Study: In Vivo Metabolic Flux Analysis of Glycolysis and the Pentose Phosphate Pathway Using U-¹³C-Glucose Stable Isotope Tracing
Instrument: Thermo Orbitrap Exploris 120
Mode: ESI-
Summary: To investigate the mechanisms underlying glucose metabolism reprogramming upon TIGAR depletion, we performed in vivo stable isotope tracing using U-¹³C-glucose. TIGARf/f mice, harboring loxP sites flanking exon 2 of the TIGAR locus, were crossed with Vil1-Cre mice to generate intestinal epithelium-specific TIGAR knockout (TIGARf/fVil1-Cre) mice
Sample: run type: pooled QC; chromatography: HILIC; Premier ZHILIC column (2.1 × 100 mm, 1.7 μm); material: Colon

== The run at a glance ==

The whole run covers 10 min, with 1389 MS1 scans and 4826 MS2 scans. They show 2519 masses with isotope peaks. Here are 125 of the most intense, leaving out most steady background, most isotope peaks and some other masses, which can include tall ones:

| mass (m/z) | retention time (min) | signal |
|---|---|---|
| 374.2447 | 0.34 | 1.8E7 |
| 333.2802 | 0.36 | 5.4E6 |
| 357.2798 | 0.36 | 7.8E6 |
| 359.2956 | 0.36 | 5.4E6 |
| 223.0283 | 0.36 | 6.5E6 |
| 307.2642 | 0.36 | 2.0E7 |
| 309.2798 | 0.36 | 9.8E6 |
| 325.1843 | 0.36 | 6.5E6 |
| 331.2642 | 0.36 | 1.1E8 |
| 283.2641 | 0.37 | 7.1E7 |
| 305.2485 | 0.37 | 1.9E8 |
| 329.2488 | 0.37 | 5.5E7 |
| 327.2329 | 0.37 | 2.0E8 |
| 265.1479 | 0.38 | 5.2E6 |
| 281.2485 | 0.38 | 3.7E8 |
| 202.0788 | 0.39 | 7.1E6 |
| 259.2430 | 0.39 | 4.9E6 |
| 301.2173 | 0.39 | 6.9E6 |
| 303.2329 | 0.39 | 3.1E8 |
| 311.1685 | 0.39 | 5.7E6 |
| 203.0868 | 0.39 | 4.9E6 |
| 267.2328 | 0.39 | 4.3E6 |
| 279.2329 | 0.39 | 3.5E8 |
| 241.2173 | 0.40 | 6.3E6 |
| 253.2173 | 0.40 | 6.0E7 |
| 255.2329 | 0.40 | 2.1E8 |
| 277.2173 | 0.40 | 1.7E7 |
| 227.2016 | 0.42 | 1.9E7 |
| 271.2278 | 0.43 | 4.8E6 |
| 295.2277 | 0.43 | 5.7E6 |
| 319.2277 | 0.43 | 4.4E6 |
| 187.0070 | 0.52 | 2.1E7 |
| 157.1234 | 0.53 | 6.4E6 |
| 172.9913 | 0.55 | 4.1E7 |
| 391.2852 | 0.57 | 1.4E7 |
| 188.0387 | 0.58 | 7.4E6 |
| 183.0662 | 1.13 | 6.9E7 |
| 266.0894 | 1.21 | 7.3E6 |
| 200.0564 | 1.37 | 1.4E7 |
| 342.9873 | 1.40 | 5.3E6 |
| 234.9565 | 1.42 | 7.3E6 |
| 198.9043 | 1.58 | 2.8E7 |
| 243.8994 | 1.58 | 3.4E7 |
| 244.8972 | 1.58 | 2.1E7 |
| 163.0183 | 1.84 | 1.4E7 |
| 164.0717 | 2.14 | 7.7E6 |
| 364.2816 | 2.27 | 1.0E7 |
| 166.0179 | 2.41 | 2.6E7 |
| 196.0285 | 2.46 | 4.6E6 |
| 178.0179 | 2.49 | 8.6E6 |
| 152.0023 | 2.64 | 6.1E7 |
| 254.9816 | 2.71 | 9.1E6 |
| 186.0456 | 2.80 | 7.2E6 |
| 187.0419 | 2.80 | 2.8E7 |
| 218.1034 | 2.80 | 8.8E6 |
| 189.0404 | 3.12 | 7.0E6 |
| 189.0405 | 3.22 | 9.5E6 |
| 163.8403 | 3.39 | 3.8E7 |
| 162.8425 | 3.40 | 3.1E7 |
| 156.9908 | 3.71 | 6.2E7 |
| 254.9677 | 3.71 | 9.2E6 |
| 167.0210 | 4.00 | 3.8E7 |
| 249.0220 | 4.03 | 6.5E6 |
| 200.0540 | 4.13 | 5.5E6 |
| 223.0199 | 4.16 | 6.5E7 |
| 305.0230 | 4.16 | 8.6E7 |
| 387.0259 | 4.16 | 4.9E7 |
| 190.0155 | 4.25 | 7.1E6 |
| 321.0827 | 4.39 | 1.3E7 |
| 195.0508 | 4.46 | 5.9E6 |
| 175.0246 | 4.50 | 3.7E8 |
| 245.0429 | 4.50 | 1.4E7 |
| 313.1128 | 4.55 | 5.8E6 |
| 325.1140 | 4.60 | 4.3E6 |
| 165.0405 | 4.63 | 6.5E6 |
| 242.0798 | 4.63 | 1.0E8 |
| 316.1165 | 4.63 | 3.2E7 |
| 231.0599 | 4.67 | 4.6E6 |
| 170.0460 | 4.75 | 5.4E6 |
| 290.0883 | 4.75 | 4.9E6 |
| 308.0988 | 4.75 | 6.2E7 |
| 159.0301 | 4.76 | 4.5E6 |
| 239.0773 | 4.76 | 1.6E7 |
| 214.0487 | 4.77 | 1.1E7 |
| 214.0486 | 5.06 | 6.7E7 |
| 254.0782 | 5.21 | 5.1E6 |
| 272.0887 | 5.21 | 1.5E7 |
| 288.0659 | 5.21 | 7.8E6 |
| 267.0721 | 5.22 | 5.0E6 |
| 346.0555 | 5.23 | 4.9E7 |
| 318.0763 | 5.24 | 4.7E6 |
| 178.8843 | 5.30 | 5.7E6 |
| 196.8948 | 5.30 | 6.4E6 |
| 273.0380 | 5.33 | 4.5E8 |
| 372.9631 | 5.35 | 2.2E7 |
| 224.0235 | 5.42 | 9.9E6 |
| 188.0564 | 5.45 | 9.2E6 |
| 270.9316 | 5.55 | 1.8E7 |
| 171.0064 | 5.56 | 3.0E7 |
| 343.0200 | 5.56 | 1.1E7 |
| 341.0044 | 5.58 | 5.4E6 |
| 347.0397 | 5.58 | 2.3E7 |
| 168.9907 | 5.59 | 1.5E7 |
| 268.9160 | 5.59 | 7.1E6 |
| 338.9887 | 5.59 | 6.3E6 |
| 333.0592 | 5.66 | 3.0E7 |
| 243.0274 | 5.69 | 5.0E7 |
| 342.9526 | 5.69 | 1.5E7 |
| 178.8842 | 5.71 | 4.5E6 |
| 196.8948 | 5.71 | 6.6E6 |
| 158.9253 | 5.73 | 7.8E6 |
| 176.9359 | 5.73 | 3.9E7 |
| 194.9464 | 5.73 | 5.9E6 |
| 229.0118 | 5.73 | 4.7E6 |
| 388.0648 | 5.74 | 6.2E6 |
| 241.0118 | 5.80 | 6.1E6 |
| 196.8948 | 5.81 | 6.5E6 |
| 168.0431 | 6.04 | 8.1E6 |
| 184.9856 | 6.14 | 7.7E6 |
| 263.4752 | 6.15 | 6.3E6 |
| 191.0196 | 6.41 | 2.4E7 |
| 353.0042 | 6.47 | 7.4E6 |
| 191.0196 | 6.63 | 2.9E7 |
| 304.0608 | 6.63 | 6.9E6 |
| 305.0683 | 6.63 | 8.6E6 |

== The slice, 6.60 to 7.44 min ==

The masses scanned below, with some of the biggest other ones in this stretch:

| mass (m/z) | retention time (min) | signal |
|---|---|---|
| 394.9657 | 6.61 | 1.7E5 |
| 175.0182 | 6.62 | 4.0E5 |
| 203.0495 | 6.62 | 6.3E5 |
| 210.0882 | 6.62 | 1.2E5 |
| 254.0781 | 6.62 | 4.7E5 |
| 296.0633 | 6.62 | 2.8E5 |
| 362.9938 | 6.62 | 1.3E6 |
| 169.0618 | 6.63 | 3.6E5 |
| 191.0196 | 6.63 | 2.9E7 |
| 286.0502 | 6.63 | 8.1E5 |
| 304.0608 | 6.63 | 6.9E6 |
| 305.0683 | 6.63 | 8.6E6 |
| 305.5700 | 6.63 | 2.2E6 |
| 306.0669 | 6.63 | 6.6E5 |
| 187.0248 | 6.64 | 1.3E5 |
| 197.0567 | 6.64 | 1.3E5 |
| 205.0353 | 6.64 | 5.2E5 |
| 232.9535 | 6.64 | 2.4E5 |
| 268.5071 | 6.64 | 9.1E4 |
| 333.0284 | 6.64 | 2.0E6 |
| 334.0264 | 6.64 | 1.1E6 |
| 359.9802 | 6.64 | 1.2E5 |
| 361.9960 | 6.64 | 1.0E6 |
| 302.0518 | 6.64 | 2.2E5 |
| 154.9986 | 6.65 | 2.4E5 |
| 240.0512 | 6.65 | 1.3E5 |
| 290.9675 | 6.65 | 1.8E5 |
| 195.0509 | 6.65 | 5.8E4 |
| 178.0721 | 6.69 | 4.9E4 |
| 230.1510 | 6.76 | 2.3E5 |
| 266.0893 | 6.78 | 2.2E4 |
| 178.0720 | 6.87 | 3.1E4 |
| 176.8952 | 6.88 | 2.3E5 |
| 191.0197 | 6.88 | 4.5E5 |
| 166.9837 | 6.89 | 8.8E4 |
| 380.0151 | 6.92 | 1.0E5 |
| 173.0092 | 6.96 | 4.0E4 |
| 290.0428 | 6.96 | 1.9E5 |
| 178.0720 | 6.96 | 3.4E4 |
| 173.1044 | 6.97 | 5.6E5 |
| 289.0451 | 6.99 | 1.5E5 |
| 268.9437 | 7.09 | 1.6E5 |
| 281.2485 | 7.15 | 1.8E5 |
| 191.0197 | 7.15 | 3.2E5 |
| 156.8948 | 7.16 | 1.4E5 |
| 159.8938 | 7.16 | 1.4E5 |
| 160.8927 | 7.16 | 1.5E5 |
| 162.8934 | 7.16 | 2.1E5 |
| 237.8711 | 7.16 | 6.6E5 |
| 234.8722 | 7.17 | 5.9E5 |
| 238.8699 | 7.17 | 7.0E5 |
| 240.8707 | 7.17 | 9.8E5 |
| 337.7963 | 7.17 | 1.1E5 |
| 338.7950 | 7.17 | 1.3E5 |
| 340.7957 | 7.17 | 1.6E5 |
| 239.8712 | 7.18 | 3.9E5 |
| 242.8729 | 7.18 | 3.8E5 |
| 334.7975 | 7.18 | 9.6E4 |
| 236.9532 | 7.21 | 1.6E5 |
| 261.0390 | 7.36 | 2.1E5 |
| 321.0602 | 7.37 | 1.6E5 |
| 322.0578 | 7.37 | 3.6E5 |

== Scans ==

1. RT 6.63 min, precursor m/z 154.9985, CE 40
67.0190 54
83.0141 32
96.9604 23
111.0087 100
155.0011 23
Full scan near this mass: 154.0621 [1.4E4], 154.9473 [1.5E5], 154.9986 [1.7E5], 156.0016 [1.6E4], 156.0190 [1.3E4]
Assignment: Likely formula C6H4O5 ([M-H]-, ion C6H3O5-).
Possible structures for C6H4O5 [M-H]- (probability): 2,5-Furandicarboxylic acid, O=C(O)c1ccc(C(=O)O)o1 (36%); 2-hydroxy-6-oxopyran-4-carboxylic acid, O=C(O)c1cc(O)oc(=O)c1 (21%); 2,6-dioxo-3H-pyran-3-carboxylic acid, O=C1C=CC(C(=O)O)C(=O)O1 (7%); 2-(2,5-dioxofuran-3-yl)acetic acid, O=C(O)CC1=CC(=O)OC1=O (7%); not listed (29%)

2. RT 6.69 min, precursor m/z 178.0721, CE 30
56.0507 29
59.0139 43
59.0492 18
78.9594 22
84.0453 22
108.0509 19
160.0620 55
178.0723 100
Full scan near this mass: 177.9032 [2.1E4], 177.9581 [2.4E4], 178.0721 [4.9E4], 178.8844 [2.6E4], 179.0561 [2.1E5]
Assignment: Composition C6H12NO5-; not identified further.
Possible structures for C6H13NO5 [M-H]- (probability): Tricine, O=C(O)CNC(CO)(CO)CO (31%); 2-(2,3,4-trihydroxybutylamino)acetic acid, O=C(O)CNCC(O)C(O)CO (13%); O=C(O)C[N+]([O-])(CCO)CCO (in silico) (3%); not listed (53%)

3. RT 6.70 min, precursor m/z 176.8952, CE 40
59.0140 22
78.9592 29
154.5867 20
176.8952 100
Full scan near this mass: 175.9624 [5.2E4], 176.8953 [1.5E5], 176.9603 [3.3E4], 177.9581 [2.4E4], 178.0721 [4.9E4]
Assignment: Reads as inorganic or metal-containing ion. This scan alone may not settle the call.

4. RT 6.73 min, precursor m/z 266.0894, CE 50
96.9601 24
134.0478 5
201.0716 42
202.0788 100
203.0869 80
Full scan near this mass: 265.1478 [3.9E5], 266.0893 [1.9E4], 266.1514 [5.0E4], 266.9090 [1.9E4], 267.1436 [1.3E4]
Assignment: Best ion formula, uncertain: C10H12N5O4-. Much of the strong signal is not assigned to this ion. The spectrum may be mixed.

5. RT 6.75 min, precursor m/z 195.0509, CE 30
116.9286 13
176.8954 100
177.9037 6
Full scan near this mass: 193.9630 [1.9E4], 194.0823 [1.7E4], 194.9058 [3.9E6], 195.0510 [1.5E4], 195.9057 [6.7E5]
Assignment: Best ion formula, uncertain: C6H11O7-. The spectrum may be mixed.

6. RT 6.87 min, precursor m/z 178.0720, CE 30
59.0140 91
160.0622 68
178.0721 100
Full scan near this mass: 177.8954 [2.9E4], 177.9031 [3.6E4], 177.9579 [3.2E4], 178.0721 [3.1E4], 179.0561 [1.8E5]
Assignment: Likely formula C6H13NO5 ([M-H]-, ion C6H12NO5-).

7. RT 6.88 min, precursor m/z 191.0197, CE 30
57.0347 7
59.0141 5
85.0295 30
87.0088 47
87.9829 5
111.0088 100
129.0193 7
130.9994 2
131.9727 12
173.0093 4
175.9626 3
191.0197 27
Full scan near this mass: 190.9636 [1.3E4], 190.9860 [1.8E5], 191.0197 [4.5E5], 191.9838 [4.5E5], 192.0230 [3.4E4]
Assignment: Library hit: Citric acid; C6H8O7; [M-H]-; O=C(O)CC(O)(CC(=O)O)C(=O)O. Class: Organic acids and derivatives / Carboxylic acids and derivatives.

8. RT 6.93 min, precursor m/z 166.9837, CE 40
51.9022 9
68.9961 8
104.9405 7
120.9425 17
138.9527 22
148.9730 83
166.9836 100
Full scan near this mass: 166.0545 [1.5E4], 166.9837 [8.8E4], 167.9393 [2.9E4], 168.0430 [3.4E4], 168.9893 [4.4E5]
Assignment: Losses from the precursor: H2O to 148.9730, C2H4 to 138.9527, C2H6O to 120.9425. Tentative formulas, best first: C4H7O3S2-, score 0.42.

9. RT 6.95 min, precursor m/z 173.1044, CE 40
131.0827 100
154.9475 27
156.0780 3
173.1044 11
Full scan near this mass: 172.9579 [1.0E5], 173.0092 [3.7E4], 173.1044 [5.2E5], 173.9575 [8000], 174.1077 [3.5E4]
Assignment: Arginine, NC(N)=NCCCC(N)C(=O)O; C6H14N4O2, [M-H]-. No standard was run. Class: Carboxylic acids and derivatives.
Possible structures for C6H14N4O2 [M-H]- (probability): Arginine, NC(N)=NCCCC(N)C(=O)O (90%); not listed (10%)

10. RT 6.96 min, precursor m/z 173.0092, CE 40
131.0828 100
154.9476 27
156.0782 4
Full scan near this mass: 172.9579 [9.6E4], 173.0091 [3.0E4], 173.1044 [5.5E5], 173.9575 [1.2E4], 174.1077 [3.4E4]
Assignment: Best ion formula, uncertain: C6H5O6-. Much of the strong signal is not assigned to this ion. The spectrum may be mixed.

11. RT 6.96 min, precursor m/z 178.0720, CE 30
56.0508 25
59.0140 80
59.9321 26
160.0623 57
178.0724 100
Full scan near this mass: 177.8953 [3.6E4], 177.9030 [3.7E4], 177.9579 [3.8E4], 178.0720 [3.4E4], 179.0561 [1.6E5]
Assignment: Losses from the precursor: H2O to 160.0623. Likely formula C6H13NO5 ([M-H]-, ion C6H12NO5-). The spectrum may be mixed.
Possible structures for C6H13NO5 [M-H]- (probability): Kanosamine, NC(C(O)C=O)C(O)C(O)CO (14%); Glucosamine, NC1C(O)OC(CO)C(O)C1O (5%); 2-amino-5-[(1R)-1,2-dihydroxyethyl]oxolane-2,3-diol, NC1(O)OC(C(O)CO)CC1O (4%); not listed (77%)

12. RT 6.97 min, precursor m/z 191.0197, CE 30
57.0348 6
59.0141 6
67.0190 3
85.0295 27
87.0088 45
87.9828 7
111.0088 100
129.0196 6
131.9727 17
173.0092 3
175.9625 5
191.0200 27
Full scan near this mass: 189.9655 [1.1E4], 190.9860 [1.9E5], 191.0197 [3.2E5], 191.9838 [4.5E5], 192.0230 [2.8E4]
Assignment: Putatively Citric acid (C6H8O7, [M-H]-): C(O)(CC(=O)O)(CC(=O)O)C(=O)O. Belongs to Organic acids and derivatives / Carboxylic acids and derivatives.

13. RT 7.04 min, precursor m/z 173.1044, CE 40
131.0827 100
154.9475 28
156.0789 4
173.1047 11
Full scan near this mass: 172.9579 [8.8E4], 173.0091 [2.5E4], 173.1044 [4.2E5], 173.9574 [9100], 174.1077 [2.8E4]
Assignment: Arginine, NC(N)=NCCCC(N)C(=O)O; C6H14N4O2, [M-H]-. No standard was run. Class: Carboxylic acids and derivatives.
Possible structures for C6H14N4O2 [M-H]- (probability): Arginine, NC(N)=NCCCC(N)C(=O)O (90%); not listed (10%)

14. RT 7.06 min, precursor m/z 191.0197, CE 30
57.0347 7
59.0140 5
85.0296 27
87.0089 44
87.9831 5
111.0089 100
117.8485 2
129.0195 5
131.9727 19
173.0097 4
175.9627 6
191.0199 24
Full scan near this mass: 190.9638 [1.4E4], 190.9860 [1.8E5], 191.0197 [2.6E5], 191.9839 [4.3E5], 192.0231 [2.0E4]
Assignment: Citric acid, C6H8O7, [M-H]-, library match (level 2). SMILES O=C(O)CC(O)(CC(=O)O)C(=O)O. Class: Organic acids and derivatives / Carboxylic acids and derivatives.

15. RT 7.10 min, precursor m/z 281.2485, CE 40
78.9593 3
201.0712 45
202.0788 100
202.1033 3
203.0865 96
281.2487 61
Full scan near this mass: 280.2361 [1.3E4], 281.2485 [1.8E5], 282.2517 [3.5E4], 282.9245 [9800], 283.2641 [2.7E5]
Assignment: Composition C18H33O2-; not identified further. Much of the strong signal is not assigned to this ion.

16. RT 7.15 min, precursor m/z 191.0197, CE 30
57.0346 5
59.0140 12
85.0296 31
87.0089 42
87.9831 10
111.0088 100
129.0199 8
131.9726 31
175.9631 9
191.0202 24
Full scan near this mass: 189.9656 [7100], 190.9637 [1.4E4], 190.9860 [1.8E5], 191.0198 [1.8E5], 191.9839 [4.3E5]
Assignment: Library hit: Citric acid; C6H8O7; [M-H]-; O=C(O)CC(O)(CC(=O)O)C(=O)O. Class: Organic acids and derivatives > Carboxylic acids and derivatives.

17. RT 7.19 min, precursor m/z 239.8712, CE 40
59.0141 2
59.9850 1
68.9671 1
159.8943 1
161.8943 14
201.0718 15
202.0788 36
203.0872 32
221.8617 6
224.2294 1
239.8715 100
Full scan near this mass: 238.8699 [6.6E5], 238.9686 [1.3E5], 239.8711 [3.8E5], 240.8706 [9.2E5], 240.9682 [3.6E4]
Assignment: Losses from the precursor: H2O to 221.8617.

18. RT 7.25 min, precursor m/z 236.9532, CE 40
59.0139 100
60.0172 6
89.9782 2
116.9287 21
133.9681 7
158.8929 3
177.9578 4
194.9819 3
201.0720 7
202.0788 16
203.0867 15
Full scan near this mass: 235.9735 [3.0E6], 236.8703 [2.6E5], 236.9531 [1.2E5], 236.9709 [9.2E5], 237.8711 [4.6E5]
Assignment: Tentative formulas, best first: C6H5O6S2-, score 0.73. The first would be C6H6O6S2 as [M-H]-. The spectrum may be mixed.

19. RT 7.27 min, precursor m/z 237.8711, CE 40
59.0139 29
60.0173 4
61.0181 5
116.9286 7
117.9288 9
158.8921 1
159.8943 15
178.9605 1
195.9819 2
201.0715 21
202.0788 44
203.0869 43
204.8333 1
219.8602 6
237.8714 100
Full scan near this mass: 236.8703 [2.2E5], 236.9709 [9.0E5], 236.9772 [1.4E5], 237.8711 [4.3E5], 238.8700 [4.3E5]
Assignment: Losses from the precursor: H2O to 219.8602.

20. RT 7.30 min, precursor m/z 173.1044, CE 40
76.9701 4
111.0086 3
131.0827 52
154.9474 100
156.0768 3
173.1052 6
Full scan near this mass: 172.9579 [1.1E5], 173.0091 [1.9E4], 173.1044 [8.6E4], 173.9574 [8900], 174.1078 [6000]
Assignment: Likely Arginine, NC(N)=NCCCC(N)C(=O)O (C6H14N4O2, [M-H]-). Much of the strong signal is not assigned to this ion. The spectrum may be mixed.

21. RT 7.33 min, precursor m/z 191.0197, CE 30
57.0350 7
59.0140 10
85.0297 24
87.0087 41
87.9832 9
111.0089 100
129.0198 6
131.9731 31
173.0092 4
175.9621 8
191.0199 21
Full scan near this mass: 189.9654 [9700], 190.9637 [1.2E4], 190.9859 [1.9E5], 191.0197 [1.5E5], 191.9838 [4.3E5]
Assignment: Level 2: Citric acid | C6H8O7 | [M-H]- | O=C(O)CC(O)(CC(=O)O)C(=O)O. Compound class: Organic acids and derivatives > Carboxylic acids and derivatives.

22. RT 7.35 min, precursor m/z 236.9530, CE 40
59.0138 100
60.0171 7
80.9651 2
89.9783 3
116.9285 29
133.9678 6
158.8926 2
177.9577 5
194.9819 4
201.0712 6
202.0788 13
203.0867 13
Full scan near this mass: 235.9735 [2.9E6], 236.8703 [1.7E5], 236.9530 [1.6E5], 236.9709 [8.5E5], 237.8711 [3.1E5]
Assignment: Tentative formulas, best first: C6H5O6S2-, score 0.65. The first would be C6H6O6S2 as [M-H]-. The spectrum may be mixed.

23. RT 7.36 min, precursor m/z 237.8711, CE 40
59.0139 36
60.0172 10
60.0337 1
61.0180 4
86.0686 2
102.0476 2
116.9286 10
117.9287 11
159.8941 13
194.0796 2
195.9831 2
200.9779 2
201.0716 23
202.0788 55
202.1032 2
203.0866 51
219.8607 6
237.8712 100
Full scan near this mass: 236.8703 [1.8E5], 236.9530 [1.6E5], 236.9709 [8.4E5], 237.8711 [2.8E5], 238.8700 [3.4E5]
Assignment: Losses from the precursor: H2O to 219.8607.

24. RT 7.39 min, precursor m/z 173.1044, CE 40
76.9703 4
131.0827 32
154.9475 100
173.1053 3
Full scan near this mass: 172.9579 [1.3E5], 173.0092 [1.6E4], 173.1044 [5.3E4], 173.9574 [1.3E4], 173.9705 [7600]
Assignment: Likely Arginine, NC(N)=NCCCC(N)C(=O)O (C6H14N4O2, [M-H]-). Much of the strong signal is not assigned to this ion. The spectrum may be mixed.

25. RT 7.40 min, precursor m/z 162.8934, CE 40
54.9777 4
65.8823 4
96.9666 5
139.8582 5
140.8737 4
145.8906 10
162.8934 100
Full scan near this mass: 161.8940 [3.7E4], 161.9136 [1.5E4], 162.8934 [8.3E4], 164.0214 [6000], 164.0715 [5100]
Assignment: Reads as inorganic or metal-containing ion.

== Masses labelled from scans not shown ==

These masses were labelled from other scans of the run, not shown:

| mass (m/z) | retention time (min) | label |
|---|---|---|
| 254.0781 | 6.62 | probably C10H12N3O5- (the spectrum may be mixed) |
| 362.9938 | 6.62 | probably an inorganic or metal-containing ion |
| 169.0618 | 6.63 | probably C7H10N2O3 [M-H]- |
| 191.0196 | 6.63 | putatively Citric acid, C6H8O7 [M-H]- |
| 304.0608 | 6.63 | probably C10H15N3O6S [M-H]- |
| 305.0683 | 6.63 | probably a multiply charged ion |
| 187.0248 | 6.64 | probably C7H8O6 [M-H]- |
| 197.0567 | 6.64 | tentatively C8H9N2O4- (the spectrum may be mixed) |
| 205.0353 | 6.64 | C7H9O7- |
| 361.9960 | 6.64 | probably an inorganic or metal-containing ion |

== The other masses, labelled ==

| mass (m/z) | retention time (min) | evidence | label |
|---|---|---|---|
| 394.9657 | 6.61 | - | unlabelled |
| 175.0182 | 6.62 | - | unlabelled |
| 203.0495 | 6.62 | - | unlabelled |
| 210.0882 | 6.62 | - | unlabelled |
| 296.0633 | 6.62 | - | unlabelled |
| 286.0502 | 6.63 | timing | probably [M-H-H2O]- of the molecule that gives 304.0608 (C10H15N3O6S) |
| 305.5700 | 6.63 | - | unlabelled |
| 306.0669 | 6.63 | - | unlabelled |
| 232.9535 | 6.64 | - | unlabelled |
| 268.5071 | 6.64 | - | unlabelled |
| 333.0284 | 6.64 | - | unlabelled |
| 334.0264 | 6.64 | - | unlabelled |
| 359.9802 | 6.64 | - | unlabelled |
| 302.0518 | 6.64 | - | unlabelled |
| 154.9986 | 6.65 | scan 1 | probably C6H4O5 [M-H]- |
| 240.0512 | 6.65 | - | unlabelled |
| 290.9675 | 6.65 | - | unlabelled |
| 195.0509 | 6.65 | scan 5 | tentatively C6H11O7- (the spectrum may be mixed) |
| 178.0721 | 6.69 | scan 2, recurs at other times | C6H12NO5- (perhaps background, or a peak's tail) |
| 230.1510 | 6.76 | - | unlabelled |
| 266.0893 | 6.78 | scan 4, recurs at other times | tentatively C10H12N5O4- (the spectrum may be mixed) (perhaps background, or a peak's tail) |
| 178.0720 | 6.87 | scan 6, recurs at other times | probably C6H13NO5 [M-H]- (perhaps background, or a peak's tail) |
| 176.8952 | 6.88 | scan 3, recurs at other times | probably an inorganic or metal-containing ion (perhaps background, or a peak's tail) |
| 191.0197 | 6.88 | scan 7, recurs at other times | putatively Citric acid, C6H8O7 [M-H]- (perhaps background, or a peak's tail) |
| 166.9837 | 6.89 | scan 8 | unlabelled |
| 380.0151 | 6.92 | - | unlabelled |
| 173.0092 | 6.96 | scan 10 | tentatively C6H5O6- (the spectrum may be mixed) |
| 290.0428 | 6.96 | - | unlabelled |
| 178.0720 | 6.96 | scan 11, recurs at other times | probably C6H13NO5 [M-H]- (the spectrum may be mixed) (perhaps background, or a peak's tail) |
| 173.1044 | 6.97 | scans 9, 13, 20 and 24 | Arginine, C6H14N4O2 [M-H]- |
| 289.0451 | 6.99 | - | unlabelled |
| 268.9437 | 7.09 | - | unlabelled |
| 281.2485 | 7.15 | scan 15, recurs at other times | probably C18H33O2- (the spectrum may be mixed) (perhaps background, or a peak's tail) |
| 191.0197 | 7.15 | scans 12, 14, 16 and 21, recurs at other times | putatively Citric acid, C6H8O7 [M-H]- (perhaps background, or a peak's tail) |
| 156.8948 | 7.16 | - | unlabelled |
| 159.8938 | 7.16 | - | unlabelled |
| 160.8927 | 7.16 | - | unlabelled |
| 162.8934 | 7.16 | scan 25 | probably an inorganic or metal-containing ion |
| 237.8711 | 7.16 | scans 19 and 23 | unlabelled |
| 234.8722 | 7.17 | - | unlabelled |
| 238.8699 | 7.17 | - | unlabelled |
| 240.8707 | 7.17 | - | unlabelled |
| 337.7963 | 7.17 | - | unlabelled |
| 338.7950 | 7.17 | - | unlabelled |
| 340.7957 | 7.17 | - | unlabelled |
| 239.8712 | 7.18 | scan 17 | unlabelled |
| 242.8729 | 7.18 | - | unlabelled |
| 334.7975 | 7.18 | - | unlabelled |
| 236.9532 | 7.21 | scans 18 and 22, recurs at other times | unlabelled (perhaps background, or a peak's tail) |
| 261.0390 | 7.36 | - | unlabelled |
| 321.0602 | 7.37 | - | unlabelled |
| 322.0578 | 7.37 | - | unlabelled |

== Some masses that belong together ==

- At 6.63 min, 2 masses probably come from one molecule, C10H15N3O6S: 304.0608 [M-H]- and 286.0502 [M-H-H2O]-.